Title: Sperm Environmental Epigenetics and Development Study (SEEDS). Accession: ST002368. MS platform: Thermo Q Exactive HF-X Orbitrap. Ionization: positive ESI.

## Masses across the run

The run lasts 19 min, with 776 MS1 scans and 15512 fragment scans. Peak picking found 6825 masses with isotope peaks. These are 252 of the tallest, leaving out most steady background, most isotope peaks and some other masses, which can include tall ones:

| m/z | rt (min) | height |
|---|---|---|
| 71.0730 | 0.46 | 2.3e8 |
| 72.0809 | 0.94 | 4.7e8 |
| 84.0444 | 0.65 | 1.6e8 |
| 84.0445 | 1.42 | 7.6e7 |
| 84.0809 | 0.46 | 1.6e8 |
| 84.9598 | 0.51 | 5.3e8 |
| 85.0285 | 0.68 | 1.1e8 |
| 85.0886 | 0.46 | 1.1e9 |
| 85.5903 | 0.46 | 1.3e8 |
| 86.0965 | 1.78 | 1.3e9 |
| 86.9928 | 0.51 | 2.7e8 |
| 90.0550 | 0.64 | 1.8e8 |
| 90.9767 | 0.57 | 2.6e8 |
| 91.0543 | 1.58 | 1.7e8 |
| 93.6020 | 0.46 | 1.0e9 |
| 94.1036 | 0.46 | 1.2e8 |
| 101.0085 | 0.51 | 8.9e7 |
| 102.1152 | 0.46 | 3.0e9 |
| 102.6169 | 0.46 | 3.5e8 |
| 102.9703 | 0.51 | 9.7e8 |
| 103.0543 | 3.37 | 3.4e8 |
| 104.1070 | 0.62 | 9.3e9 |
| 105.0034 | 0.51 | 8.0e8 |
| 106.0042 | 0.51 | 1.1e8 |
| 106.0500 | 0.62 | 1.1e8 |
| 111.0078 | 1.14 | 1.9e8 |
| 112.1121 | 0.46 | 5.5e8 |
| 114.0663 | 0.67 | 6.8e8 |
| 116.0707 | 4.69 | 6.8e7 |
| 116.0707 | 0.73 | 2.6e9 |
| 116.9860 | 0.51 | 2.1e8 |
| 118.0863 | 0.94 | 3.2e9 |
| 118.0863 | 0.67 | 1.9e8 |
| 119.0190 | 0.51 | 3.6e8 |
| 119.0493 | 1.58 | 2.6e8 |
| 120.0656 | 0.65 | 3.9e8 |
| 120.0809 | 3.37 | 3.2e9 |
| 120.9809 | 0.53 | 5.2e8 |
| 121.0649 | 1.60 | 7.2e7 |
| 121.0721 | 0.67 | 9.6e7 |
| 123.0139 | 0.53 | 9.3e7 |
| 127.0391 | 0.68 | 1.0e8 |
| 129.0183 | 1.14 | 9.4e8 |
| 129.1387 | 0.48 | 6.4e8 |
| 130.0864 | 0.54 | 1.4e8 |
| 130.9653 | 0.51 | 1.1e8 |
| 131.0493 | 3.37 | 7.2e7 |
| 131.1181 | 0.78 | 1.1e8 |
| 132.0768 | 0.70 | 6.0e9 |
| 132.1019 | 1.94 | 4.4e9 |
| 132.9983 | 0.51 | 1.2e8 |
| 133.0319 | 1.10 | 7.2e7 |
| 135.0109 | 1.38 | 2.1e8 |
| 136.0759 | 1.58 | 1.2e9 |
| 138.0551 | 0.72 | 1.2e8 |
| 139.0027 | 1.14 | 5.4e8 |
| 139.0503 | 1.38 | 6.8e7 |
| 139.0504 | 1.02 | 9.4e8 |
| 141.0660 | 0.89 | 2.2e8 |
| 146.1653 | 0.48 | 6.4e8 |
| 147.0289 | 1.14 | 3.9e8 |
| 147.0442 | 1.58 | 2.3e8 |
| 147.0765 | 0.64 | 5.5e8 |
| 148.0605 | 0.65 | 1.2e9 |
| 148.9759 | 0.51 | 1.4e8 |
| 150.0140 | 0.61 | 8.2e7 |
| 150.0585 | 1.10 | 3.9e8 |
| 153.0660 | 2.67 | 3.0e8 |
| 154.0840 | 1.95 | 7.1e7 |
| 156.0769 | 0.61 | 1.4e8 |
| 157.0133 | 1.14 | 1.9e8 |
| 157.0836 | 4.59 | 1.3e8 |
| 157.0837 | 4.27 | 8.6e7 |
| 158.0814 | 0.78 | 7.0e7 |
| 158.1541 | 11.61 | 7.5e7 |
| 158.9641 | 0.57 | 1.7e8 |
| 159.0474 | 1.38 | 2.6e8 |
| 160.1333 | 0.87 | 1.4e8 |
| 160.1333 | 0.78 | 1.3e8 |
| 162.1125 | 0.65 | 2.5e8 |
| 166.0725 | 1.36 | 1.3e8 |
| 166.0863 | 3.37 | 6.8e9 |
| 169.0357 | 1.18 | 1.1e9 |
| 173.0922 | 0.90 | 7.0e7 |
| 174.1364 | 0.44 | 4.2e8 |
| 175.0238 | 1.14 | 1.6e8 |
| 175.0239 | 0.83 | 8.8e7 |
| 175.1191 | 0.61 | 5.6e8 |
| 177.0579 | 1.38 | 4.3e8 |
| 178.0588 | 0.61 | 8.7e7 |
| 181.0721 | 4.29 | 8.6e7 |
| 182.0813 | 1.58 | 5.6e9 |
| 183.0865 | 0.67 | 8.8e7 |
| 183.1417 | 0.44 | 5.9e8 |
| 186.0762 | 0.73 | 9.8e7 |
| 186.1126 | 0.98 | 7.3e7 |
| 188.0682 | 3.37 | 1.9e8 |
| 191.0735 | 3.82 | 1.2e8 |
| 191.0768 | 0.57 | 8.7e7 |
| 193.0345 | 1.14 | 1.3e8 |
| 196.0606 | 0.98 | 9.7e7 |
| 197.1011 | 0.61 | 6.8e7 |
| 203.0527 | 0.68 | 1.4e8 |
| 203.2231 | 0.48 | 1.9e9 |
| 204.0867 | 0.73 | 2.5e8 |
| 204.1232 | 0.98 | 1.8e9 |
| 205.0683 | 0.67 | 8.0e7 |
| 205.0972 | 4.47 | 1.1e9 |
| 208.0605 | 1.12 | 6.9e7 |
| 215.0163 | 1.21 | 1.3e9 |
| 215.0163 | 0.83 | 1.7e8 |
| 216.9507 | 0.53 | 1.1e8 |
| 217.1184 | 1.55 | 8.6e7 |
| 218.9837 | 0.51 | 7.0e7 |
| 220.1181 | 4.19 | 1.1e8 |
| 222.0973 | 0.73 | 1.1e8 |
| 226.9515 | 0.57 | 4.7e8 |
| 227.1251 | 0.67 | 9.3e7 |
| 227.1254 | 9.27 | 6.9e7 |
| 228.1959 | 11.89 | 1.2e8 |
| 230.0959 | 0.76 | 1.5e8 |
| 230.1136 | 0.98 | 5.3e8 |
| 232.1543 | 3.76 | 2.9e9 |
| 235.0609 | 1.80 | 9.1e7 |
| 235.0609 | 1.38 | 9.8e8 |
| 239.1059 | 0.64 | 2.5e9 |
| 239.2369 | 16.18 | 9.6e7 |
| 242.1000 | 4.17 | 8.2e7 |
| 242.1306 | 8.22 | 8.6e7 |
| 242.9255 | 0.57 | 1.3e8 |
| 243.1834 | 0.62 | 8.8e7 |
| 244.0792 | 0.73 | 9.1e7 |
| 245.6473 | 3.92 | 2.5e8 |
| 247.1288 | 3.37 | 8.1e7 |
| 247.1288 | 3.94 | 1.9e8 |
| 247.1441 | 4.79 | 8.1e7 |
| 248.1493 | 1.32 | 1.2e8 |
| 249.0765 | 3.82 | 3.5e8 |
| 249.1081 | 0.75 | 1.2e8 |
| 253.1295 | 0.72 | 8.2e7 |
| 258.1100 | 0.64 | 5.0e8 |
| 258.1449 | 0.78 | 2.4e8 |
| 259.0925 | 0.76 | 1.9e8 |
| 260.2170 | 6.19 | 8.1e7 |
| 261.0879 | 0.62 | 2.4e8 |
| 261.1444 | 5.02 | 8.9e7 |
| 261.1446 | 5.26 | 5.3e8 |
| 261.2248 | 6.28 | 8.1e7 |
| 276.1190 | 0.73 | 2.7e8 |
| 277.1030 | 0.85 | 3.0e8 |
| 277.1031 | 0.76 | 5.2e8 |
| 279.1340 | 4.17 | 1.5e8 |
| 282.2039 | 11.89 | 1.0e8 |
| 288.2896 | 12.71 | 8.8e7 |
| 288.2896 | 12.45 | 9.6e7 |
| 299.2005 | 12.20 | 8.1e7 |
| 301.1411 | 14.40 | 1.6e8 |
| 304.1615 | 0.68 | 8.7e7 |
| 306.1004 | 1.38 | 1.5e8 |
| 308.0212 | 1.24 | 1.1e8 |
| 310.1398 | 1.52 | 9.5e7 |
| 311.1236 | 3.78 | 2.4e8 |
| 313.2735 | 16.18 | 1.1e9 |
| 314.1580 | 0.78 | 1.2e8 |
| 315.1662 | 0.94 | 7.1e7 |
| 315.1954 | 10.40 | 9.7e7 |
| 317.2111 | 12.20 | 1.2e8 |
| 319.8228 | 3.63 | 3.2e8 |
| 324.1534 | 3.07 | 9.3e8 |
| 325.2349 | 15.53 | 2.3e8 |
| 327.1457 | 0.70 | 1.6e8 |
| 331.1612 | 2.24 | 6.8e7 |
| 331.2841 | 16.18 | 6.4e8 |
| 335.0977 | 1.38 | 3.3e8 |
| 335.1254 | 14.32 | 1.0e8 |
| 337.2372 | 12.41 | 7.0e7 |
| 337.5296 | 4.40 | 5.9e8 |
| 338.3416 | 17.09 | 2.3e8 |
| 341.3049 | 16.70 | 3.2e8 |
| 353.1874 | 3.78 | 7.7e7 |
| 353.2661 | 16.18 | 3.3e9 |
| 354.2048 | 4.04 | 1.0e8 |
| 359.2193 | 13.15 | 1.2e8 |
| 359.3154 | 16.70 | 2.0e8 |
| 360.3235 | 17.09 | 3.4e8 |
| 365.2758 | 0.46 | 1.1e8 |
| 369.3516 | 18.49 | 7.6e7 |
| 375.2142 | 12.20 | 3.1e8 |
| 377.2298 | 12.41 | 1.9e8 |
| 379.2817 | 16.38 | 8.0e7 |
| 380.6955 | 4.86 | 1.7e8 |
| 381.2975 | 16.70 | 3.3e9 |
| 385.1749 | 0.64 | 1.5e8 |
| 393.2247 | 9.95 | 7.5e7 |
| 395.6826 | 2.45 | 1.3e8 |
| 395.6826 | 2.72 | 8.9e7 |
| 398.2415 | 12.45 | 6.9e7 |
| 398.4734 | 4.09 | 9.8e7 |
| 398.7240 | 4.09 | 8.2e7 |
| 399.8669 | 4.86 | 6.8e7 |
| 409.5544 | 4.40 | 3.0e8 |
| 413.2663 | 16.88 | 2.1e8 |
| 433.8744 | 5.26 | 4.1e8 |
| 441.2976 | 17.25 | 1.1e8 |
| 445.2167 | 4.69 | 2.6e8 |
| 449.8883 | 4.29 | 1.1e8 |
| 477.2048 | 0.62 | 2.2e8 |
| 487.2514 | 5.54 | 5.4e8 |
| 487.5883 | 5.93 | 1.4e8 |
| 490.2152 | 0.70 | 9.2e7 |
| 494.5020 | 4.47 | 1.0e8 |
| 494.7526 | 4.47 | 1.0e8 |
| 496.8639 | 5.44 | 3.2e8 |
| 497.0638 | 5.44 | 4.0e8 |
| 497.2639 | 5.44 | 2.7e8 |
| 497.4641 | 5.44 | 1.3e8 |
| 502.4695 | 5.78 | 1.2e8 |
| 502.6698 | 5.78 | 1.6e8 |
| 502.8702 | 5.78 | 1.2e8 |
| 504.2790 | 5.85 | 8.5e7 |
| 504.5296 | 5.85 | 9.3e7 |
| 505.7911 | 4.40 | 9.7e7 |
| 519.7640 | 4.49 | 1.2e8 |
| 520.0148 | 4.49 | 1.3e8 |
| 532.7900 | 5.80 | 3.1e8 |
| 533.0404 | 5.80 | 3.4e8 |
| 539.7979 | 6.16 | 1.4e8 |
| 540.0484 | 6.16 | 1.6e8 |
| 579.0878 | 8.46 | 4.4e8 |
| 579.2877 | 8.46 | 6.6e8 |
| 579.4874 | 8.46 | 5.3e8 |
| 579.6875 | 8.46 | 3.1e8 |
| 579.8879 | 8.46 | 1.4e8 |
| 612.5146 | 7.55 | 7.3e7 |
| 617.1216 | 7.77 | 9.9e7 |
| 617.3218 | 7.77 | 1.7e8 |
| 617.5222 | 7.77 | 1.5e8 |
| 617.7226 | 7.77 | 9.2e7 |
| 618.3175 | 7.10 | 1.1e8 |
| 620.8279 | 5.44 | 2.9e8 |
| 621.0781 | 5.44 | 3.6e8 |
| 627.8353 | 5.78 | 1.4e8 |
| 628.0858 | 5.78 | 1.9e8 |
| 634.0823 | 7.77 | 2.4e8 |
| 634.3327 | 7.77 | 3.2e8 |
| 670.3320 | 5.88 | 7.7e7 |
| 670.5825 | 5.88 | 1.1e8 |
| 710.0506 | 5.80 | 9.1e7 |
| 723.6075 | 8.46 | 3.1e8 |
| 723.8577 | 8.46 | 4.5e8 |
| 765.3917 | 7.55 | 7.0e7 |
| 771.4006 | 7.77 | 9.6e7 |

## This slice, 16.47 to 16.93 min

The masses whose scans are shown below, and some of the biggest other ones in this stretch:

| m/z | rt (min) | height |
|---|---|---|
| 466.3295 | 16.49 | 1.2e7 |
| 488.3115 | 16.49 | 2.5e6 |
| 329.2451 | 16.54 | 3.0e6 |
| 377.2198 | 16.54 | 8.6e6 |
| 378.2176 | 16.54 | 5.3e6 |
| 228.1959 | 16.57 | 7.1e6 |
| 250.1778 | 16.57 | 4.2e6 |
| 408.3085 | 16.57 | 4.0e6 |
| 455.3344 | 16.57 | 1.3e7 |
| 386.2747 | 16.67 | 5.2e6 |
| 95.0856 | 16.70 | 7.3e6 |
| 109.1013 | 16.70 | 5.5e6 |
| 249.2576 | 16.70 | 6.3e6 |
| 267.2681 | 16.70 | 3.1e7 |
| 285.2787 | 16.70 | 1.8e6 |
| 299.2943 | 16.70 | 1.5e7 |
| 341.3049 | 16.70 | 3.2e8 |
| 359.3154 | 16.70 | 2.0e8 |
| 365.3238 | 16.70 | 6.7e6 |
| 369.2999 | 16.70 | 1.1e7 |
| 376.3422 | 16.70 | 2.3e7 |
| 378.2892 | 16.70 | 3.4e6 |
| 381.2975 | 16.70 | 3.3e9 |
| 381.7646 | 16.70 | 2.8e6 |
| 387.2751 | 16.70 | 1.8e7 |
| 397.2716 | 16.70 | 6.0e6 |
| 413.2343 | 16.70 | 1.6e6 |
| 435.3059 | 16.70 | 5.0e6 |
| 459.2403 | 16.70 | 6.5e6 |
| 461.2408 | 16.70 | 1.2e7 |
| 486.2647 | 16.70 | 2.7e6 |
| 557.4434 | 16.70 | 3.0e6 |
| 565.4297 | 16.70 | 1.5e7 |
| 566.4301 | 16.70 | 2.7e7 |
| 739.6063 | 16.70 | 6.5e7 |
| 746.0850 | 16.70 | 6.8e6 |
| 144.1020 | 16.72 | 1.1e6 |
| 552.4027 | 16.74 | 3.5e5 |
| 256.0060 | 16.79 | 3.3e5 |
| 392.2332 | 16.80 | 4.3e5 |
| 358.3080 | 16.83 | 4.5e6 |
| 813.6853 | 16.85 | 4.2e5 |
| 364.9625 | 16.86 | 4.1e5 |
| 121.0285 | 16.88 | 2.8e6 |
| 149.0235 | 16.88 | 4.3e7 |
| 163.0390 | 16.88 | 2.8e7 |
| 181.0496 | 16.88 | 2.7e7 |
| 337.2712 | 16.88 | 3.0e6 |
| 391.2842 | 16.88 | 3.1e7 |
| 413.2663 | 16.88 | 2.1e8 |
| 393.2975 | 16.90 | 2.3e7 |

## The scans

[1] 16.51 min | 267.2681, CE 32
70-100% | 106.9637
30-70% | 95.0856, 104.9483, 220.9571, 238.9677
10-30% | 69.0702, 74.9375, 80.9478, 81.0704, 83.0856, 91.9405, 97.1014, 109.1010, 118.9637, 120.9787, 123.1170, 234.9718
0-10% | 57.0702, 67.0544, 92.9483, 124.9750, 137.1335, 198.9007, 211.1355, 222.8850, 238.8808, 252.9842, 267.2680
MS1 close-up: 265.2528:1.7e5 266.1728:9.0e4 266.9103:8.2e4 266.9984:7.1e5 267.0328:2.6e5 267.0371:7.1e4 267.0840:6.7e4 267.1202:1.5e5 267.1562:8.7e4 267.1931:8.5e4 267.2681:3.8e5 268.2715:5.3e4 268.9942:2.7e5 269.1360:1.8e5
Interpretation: Tentative composition C18H35O+. Much of the strong signal is not assigned to this ion. The spectrum may be mixed.

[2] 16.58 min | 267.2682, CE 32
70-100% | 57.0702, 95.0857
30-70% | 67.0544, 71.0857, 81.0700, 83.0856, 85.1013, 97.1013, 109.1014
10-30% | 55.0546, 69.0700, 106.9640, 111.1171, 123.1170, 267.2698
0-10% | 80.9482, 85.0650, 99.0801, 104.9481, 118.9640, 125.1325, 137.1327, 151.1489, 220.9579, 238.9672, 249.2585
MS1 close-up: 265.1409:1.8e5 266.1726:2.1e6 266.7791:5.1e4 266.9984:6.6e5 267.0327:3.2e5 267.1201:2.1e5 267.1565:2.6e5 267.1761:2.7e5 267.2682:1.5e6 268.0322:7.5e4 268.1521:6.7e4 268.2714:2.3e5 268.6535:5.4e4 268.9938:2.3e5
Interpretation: Composition C18H35O+; not identified further. Estimated probability 1.00. Class: Fatty Acyls.
Peaks: 267.2698 C18H35O+ precursor; 137.1327 C10H17+; 123.1170 C9H15+; 111.1171 C8H15+; 109.1014 C8H13+; 99.0801 C6H11O+; 97.1013 C7H13+; 95.0857 C7H11+; 85.1013 C6H13+; 85.0650 C5H9O+; 83.0856 C6H11+; 81.0700 C6H9+; 71.0857 C5H11+; 69.0700 C5H9+; 67.0544 C5H7+; 57.0702 C4H9+; 55.0546 C4H7+

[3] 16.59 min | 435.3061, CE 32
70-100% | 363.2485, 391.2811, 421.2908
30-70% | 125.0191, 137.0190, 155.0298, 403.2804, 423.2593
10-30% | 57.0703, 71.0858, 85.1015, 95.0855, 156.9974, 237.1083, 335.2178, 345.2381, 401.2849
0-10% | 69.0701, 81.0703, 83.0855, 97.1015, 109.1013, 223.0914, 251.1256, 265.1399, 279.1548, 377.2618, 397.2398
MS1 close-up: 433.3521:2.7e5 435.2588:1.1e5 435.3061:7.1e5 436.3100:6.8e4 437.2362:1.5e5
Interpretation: Ranked ion formulas (unconfirmed): C21H43N2O7+ 0.54. Assuming C21H43N2O7+: assigned product ions: 421.2908 C20H41N2O7+, 403.2804 C20H39N2O6+, 391.2811 C19H39N2O6+, 363.2485 C17H35N2O6+, 345.2381 C17H33N2O5+, 335.2178 C15H31N2O6+, 279.1548 C11H23N2O6+, 265.1399 C10H21N2O6+, 237.1083 C8H17N2O6+, 155.0298 C2H7N2O6+, 137.0190 C2H5N2O5+, 109.1013 C8H13+, 97.1015 C7H13+, 95.0855 C7H11+, 85.1015 C6H13+, 83.0855 C6H11+, 81.0703 C6H9+, 71.0858 C5H11+, 69.0701 C5H9+, 57.0703 C4H9+. Precursor loses CH4O to 403.2804.

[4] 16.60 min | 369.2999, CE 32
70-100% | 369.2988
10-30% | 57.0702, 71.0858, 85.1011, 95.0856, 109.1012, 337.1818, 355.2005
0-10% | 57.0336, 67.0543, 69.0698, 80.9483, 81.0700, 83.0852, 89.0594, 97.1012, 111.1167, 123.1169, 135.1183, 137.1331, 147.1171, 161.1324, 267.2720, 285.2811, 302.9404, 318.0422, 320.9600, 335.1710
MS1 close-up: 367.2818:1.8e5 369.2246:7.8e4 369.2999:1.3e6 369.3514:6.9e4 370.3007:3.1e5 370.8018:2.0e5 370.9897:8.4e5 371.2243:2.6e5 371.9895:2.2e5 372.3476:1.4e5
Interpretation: Composition C22H41O4+; not identified further. Estimated probability 0.97.
Peaks: 369.2988 C22H41O4+ precursor; 161.1324 C12H17+; 147.1171 C11H15+; 137.1331 C10H17+; 123.1169 C9H15+; 111.1167 C8H15+; 109.1012 C8H13+; 97.1012 C7H13+; 95.0856 C7H11+; 85.1011 C6H13+; 83.0852 C6H11+; 81.0700 C6H9+; 71.0858 C5H11+; 69.0698 C5H9+; 67.0543 C5H7+; 57.0702 C4H9+; 57.0336 C3H5O+

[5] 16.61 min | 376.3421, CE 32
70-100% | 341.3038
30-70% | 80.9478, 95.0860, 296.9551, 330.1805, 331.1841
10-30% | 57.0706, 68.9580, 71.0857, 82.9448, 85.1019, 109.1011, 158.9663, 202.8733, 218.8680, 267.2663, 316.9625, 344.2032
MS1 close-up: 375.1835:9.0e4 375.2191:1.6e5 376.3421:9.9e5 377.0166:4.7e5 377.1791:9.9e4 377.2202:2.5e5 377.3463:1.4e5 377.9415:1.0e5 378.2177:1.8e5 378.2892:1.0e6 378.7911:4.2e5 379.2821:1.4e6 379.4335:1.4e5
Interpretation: Composition C21H46NO4+; not identified further.

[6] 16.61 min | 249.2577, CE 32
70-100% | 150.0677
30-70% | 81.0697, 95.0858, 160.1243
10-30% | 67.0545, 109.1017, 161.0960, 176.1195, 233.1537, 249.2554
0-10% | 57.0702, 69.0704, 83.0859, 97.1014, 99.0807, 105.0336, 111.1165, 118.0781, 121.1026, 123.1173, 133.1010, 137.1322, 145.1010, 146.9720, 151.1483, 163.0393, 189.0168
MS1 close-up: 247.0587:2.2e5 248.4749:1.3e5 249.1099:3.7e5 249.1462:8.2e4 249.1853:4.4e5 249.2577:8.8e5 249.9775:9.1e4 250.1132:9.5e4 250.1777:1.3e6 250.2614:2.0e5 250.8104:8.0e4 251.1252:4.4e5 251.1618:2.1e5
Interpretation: Composition C18H33+; not identified further. The spectrum may be mixed.

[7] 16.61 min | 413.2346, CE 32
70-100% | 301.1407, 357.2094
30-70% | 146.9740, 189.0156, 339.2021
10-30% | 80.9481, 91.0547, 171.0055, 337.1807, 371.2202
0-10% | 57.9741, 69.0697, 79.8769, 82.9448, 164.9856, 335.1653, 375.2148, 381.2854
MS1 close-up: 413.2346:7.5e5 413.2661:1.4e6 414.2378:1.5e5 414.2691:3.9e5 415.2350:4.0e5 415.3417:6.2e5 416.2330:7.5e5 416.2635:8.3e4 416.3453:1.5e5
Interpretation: Fragments with one fitting formula: 91.0547 C7H7+, 69.0697 C5H9+. The spectrum may be mixed.

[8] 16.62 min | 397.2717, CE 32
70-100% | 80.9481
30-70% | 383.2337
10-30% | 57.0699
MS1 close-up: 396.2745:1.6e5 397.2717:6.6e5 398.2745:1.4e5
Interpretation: Elutes with scan 5, and together they fit one molecule, C21H42O4, as [M+NH4]+ there and [M+K]+ here. The ion is then C21H42KO4+.

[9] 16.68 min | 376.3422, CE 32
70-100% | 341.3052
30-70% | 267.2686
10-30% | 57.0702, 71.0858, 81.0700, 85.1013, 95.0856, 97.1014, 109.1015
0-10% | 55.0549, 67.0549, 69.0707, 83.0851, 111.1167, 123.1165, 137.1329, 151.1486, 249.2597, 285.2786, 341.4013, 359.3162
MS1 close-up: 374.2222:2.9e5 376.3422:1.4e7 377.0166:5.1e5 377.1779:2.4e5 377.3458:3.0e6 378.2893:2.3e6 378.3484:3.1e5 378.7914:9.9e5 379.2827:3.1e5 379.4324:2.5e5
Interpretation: Tentative: MG 18:0 (C21H42O4, [M+NH4]+).
Peaks: 341.3052 C21H41O3+ (loss of H2O + NH3); 285.2786 C18H37O2+ (loss of C3H9NO2); 267.2686 C18H35O+; 151.1486 C11H19+; 137.1329 C10H17+; 123.1165 C9H15+; 111.1167 C8H15+; 109.1015 C8H13+; 97.1014 C7H13+; 95.0856 C7H11+; 85.1013 C6H13+; 83.0851 C6H11+; 81.0700 C6H9+; 71.0858 C5H11+

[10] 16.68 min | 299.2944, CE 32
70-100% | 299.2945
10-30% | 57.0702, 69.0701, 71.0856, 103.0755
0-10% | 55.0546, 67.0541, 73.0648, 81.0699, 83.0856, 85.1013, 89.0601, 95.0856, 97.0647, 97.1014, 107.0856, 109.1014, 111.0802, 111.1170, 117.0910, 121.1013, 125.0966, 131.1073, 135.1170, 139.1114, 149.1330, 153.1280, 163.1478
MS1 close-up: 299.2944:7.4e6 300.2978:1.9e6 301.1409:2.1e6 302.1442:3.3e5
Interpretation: Level 3: related to the [M+H]+ ion of Methyl hexadecanoate, CCCCCCCCCCCCCCCC(=O)OC, with +C2H4 (+28.0313 Da). So [M+H]+ of C19H38O2. Suggests C2H4 more (chain two carbons longer, or two methyls). The formula is firmer than the structure.
Peaks: 299.2945 C19H39O2+ precursor; 163.1478 C12H19+; 153.1280 C10H17O+; 149.1330 C11H17+; 139.1114 C9H15O+; 135.1170 C10H15+; 131.1073 C7H15O2+; 125.0966 C8H13O+; 121.1013 C9H13+; 117.0910 C6H13O2+; 111.1170 C8H15+; 111.0802 C7H11O+; 109.1014 C8H13+; 107.0856 C8H11+; 103.0755 C5H11O2+; 97.1014 C7H13+; 97.0647 C6H9O+; 95.0856 C7H11+; 85.1013 C6H13+; 83.0856 C6H11+; 81.0699 C6H9+; 73.0648 C4H9O+; 71.0856 C5H11+; 69.0701 C5H9+; 57.0702 C4H9+; 55.0546 C4H7+

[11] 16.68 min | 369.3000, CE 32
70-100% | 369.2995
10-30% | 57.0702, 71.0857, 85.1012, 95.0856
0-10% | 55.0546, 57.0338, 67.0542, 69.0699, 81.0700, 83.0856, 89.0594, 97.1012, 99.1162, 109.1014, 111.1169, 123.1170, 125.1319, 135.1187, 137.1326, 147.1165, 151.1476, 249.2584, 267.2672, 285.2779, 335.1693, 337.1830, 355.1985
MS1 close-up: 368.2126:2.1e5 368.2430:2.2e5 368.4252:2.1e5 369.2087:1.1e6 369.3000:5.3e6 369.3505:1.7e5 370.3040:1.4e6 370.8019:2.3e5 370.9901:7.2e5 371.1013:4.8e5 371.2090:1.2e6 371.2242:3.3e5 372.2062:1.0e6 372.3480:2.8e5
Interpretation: Composition C22H41O4+; not identified further. Estimated probability 0.97.
Peaks: 369.2995 C22H41O4+ precursor; 137.1326 C10H17+; 123.1170 C9H15+; 111.1169 C8H15+; 109.1014 C8H13+; 97.1012 C7H13+; 95.0856 C7H11+; 85.1012 C6H13+; 83.0856 C6H11+; 81.0700 C6H9+; 71.0857 C5H11+; 69.0699 C5H9+; 67.0542 C5H7+; 57.0702 C4H9+; 57.0338 C3H5O+; 55.0546 C4H7+

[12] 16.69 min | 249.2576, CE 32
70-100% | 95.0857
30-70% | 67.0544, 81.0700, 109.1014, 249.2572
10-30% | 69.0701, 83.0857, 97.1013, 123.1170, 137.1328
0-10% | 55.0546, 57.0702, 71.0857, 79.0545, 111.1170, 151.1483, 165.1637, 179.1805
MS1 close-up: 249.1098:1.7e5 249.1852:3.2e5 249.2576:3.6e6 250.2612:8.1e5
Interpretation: Composition C18H33+; not identified further. Estimated probability 1.00.
Peaks: 249.2572 C18H33+ precursor; 151.1483 C11H19+ (loss of C7H14); 137.1328 C10H17+; 123.1170 C9H15+; 111.1170 C8H15+; 109.1014 C8H13+; 97.1013 C7H13+; 95.0857 C7H11+; 83.0857 C6H11+; 81.0700 C6H9+; 69.0701 C5H9+; 67.0544 C5H7+; 55.0546 C4H7+

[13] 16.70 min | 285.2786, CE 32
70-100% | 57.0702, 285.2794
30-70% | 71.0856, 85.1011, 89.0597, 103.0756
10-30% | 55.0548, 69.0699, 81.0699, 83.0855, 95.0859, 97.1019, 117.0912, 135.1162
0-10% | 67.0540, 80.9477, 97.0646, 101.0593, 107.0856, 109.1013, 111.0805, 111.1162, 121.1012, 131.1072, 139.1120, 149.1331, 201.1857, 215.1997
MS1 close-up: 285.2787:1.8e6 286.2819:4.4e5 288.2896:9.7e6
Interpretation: Tentatively stearic acid, CCCCCCCCCCCCCCCCCC(=O)O or a related isomer (C18H36O2, [M+H]+). Estimated probability 0.51. Class: Fatty Acyls.
Peaks: 285.2794 C18H37O2+ precursor; 201.1857 C12H25O2+ (loss of C6H12); 149.1331 C11H17+; 139.1120 C9H15O+; 135.1162 C10H15+; 131.1072 C7H15O2+; 121.1012 C9H13+; 117.0912 C6H13O2+; 111.1162 C8H15+; 111.0805 C7H11O+; 109.1013 C8H13+; 107.0856 C8H11+; 103.0756 C5H11O2+; 101.0593 C5H9O2+; 97.1019 C7H13+; 97.0646 C6H9O+; 95.0859 C7H11+; 85.1011 C6H13+; 83.0855 C6H11+; 81.0699 C6H9+; 71.0856 C5H11+; 69.0699 C5H9+; 67.0540 C5H7+; 57.0702 C4H9+; 55.0548 C4H7+

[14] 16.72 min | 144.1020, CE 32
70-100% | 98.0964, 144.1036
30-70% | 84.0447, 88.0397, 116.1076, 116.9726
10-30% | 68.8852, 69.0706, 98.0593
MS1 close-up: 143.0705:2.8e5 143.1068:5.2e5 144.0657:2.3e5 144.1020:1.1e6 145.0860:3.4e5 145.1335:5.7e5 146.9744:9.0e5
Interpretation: Composition C7H14NO2+; not identified further. Estimated probability 1.00. Class: Carboxylic acids and derivatives.
Peaks: 144.1036 C7H14NO2+ precursor; 116.1076 C6H14NO+ (loss of CO); 98.0964 C6H12N+ (loss of CH2O2); 98.0593 C5H8NO+ (loss of C2H6O); 88.0397 C3H6NO2+ (loss of C4H8); 84.0447 C4H6NO+ (loss of C3H8O); 69.0706 C5H9+ (loss of C2H5NO2)

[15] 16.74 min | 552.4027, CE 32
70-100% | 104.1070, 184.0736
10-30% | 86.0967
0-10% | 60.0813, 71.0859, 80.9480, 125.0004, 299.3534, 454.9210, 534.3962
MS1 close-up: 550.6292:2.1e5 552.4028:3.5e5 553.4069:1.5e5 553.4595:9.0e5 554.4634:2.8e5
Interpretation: [M+H]+ of LPC 20:0, C28H58NO7P (rule-based lipid annotation).
Peaks: 184.0736 C5H15NO4P+; 125.0004 C2H6O4P+; 104.1070 C5H14NO+; 86.0967 C5H12N+; 60.0813 C3H10N+

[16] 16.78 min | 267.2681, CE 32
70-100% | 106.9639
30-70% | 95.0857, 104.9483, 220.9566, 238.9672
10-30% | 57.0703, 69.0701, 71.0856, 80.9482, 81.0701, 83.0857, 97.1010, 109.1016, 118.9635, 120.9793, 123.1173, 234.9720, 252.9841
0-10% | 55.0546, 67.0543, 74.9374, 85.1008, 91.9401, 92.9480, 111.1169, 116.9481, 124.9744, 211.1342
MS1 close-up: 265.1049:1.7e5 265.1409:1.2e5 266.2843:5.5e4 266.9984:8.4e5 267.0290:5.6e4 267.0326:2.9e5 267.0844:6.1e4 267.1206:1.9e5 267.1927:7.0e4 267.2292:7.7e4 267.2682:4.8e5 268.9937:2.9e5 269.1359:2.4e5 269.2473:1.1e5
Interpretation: Elutes with scan 9, which has this ion among its fragments, so it may be a piece broken off in the ion source. From this scan alone: Tentative composition C18H35O+. Much of the strong signal is not assigned to this ion. The spectrum may be mixed.

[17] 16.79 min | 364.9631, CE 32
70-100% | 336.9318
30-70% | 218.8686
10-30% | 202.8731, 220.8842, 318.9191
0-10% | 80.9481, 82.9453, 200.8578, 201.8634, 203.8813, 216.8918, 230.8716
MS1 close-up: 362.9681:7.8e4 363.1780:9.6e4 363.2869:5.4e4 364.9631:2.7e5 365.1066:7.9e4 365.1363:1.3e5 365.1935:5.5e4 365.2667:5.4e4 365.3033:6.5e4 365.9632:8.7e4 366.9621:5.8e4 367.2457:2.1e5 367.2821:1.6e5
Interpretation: Likely inorganic or metal-containing ion. Estimated probability 0.80. The spectrum may be mixed.

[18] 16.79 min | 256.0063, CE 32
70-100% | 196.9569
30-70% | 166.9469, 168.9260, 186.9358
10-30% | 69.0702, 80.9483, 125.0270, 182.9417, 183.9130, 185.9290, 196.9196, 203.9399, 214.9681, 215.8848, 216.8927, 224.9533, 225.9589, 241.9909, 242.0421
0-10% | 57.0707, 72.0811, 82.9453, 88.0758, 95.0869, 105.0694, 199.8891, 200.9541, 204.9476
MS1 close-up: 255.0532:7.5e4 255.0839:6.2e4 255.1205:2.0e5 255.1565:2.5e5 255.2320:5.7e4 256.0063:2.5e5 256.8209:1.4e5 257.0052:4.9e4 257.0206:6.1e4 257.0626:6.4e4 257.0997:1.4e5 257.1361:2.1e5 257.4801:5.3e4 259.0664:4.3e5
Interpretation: Likely inorganic or metal-containing ion. Estimated probability 0.80.

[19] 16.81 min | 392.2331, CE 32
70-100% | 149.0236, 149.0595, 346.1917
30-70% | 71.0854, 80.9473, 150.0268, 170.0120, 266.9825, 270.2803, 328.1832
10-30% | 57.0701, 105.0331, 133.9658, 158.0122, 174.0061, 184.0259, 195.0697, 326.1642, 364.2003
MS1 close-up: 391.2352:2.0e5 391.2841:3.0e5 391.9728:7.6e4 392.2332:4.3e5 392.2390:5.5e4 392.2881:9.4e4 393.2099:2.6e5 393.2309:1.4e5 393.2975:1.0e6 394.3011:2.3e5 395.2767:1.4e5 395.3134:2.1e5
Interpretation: Precursor loses C2H6O to 346.1917. Fragments with one fitting formula: 105.0331 C7H5O+, 71.0854 C5H11+, 57.0701 C4H9+.

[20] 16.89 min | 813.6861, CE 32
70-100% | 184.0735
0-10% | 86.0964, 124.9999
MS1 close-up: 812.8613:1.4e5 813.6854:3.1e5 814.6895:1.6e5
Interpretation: Lipid SM 42:2;O2 (C47H93N2O6P, [M+H]+); chains and positions are not fixed. Estimated probability 0.99.
Peaks: 184.0735 C5H15NO4P+; 124.9999 C2H6O4P+; 86.0964 C5H12N+

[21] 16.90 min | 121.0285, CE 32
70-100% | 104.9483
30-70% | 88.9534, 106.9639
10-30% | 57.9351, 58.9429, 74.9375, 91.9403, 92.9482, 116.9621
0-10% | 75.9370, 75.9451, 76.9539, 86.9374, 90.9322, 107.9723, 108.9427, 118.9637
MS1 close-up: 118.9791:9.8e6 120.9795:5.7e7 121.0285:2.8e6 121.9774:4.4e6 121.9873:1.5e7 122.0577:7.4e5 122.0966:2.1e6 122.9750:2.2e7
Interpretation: Tentative composition C7H5O2+. Much of the strong signal is not assigned to this ion. The spectrum may be mixed.

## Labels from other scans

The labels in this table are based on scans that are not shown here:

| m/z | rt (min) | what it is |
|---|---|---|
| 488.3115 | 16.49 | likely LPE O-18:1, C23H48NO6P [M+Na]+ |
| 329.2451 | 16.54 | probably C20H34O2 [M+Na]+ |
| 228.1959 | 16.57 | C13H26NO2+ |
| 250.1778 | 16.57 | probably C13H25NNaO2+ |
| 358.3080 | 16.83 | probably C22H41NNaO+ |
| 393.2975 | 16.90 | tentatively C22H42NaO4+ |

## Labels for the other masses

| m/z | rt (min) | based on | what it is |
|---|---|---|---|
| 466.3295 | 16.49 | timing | probably [M+H]+ of the molecule that gives 488.3115 (likely LPE O-18:1) |
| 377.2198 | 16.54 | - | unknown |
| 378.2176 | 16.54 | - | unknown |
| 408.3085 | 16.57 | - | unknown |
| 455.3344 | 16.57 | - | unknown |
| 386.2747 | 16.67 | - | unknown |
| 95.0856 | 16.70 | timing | probably an in-source fragment of the molecule that gives 369.2999 (C22H41O4+) |
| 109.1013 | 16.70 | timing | probably an in-source fragment of the molecule that gives 369.2999 (C22H41O4+) |
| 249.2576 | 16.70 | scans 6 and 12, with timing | probably [M+H-2H2O]+ of the molecule that gives 285.2787 (tentatively stearic acid or an isomer) |
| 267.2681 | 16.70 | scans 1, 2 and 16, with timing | probably [M+H-H2O]+ of the molecule that gives 285.2787 (tentatively stearic acid or an isomer) |
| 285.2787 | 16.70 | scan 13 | tentatively stearic acid or an isomer, C18H36O2 [M+H]+ |
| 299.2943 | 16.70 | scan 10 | probably C19H38O2 [M+H]+ |
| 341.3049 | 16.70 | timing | probably [M+H-H2O]+ of the molecule that gives 376.3422 (tentatively MG 18:0 or an isomer) |
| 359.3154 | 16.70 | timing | probably [M+H]+ of the molecule that gives 376.3422 (tentatively MG 18:0 or an isomer) |
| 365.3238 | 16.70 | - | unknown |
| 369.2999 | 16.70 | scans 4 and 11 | C22H41O4+ |
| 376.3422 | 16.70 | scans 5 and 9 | tentatively MG 18:0 or an isomer, C21H42O4 [M+NH4]+ |
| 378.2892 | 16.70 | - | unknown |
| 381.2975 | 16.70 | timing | probably [M+Na]+ of the molecule that gives 376.3422 (tentatively MG 18:0 or an isomer) |
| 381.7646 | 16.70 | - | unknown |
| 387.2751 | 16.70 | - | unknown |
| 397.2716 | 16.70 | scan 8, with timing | probably [M+K]+ of the molecule that gives 376.3422 (tentatively MG 18:0 or an isomer) |
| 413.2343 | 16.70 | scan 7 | unknown |
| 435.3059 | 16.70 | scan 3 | unknown |
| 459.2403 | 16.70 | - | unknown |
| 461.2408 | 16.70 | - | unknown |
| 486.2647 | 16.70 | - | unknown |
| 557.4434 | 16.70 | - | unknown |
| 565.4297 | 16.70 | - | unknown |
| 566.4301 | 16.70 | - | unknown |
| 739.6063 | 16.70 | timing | probably [2M+Na]+ of the molecule that gives 376.3422 (tentatively MG 18:0 or an isomer) |
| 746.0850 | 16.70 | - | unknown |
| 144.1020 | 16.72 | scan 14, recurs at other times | C7H14NO2+ (perhaps background, or a peak's tail) |
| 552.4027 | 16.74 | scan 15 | LPC 20:0, C28H58NO7P [M+H]+ |
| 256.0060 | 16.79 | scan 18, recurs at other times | probably an inorganic or metal-containing ion (perhaps background, or a peak's tail) |
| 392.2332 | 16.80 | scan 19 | unknown |
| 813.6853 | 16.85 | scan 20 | SM 42:2;O2, C47H93N2O6P [M+H]+ |
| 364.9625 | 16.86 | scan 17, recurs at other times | probably an inorganic or metal-containing ion (perhaps background, or a peak's tail) |
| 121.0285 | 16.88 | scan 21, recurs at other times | tentatively C7H5O2+ (the spectrum may be mixed) (perhaps background, or a peak's tail) |
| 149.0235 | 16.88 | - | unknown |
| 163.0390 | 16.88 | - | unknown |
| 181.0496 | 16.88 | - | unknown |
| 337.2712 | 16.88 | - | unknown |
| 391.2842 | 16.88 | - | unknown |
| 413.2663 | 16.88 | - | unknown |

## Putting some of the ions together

- At 16.49 min, 2 masses probably come from one molecule, likely LPE O-18:1 (C23H48NO6P): 488.3115 [M+Na]+ and 466.3295 [M+H]+.
- At 16.70 min, 6 masses probably come from one molecule, tentatively MG 18:0 or an isomer (C21H42O4): 376.3422 [M+NH4]+, 359.3154 [M+H]+, 381.2975 [M+Na]+, 397.2716 [M+K]+, 341.3049 [M+H-H2O]+ and 739.6063 [2M+Na]+.
- At 16.70 min, 3 masses probably come from one molecule, tentatively stearic acid or an isomer (C18H36O2): 285.2787 [M+H]+, 267.2681 [M+H-H2O]+ and 249.2576 [M+H-2H2O]+.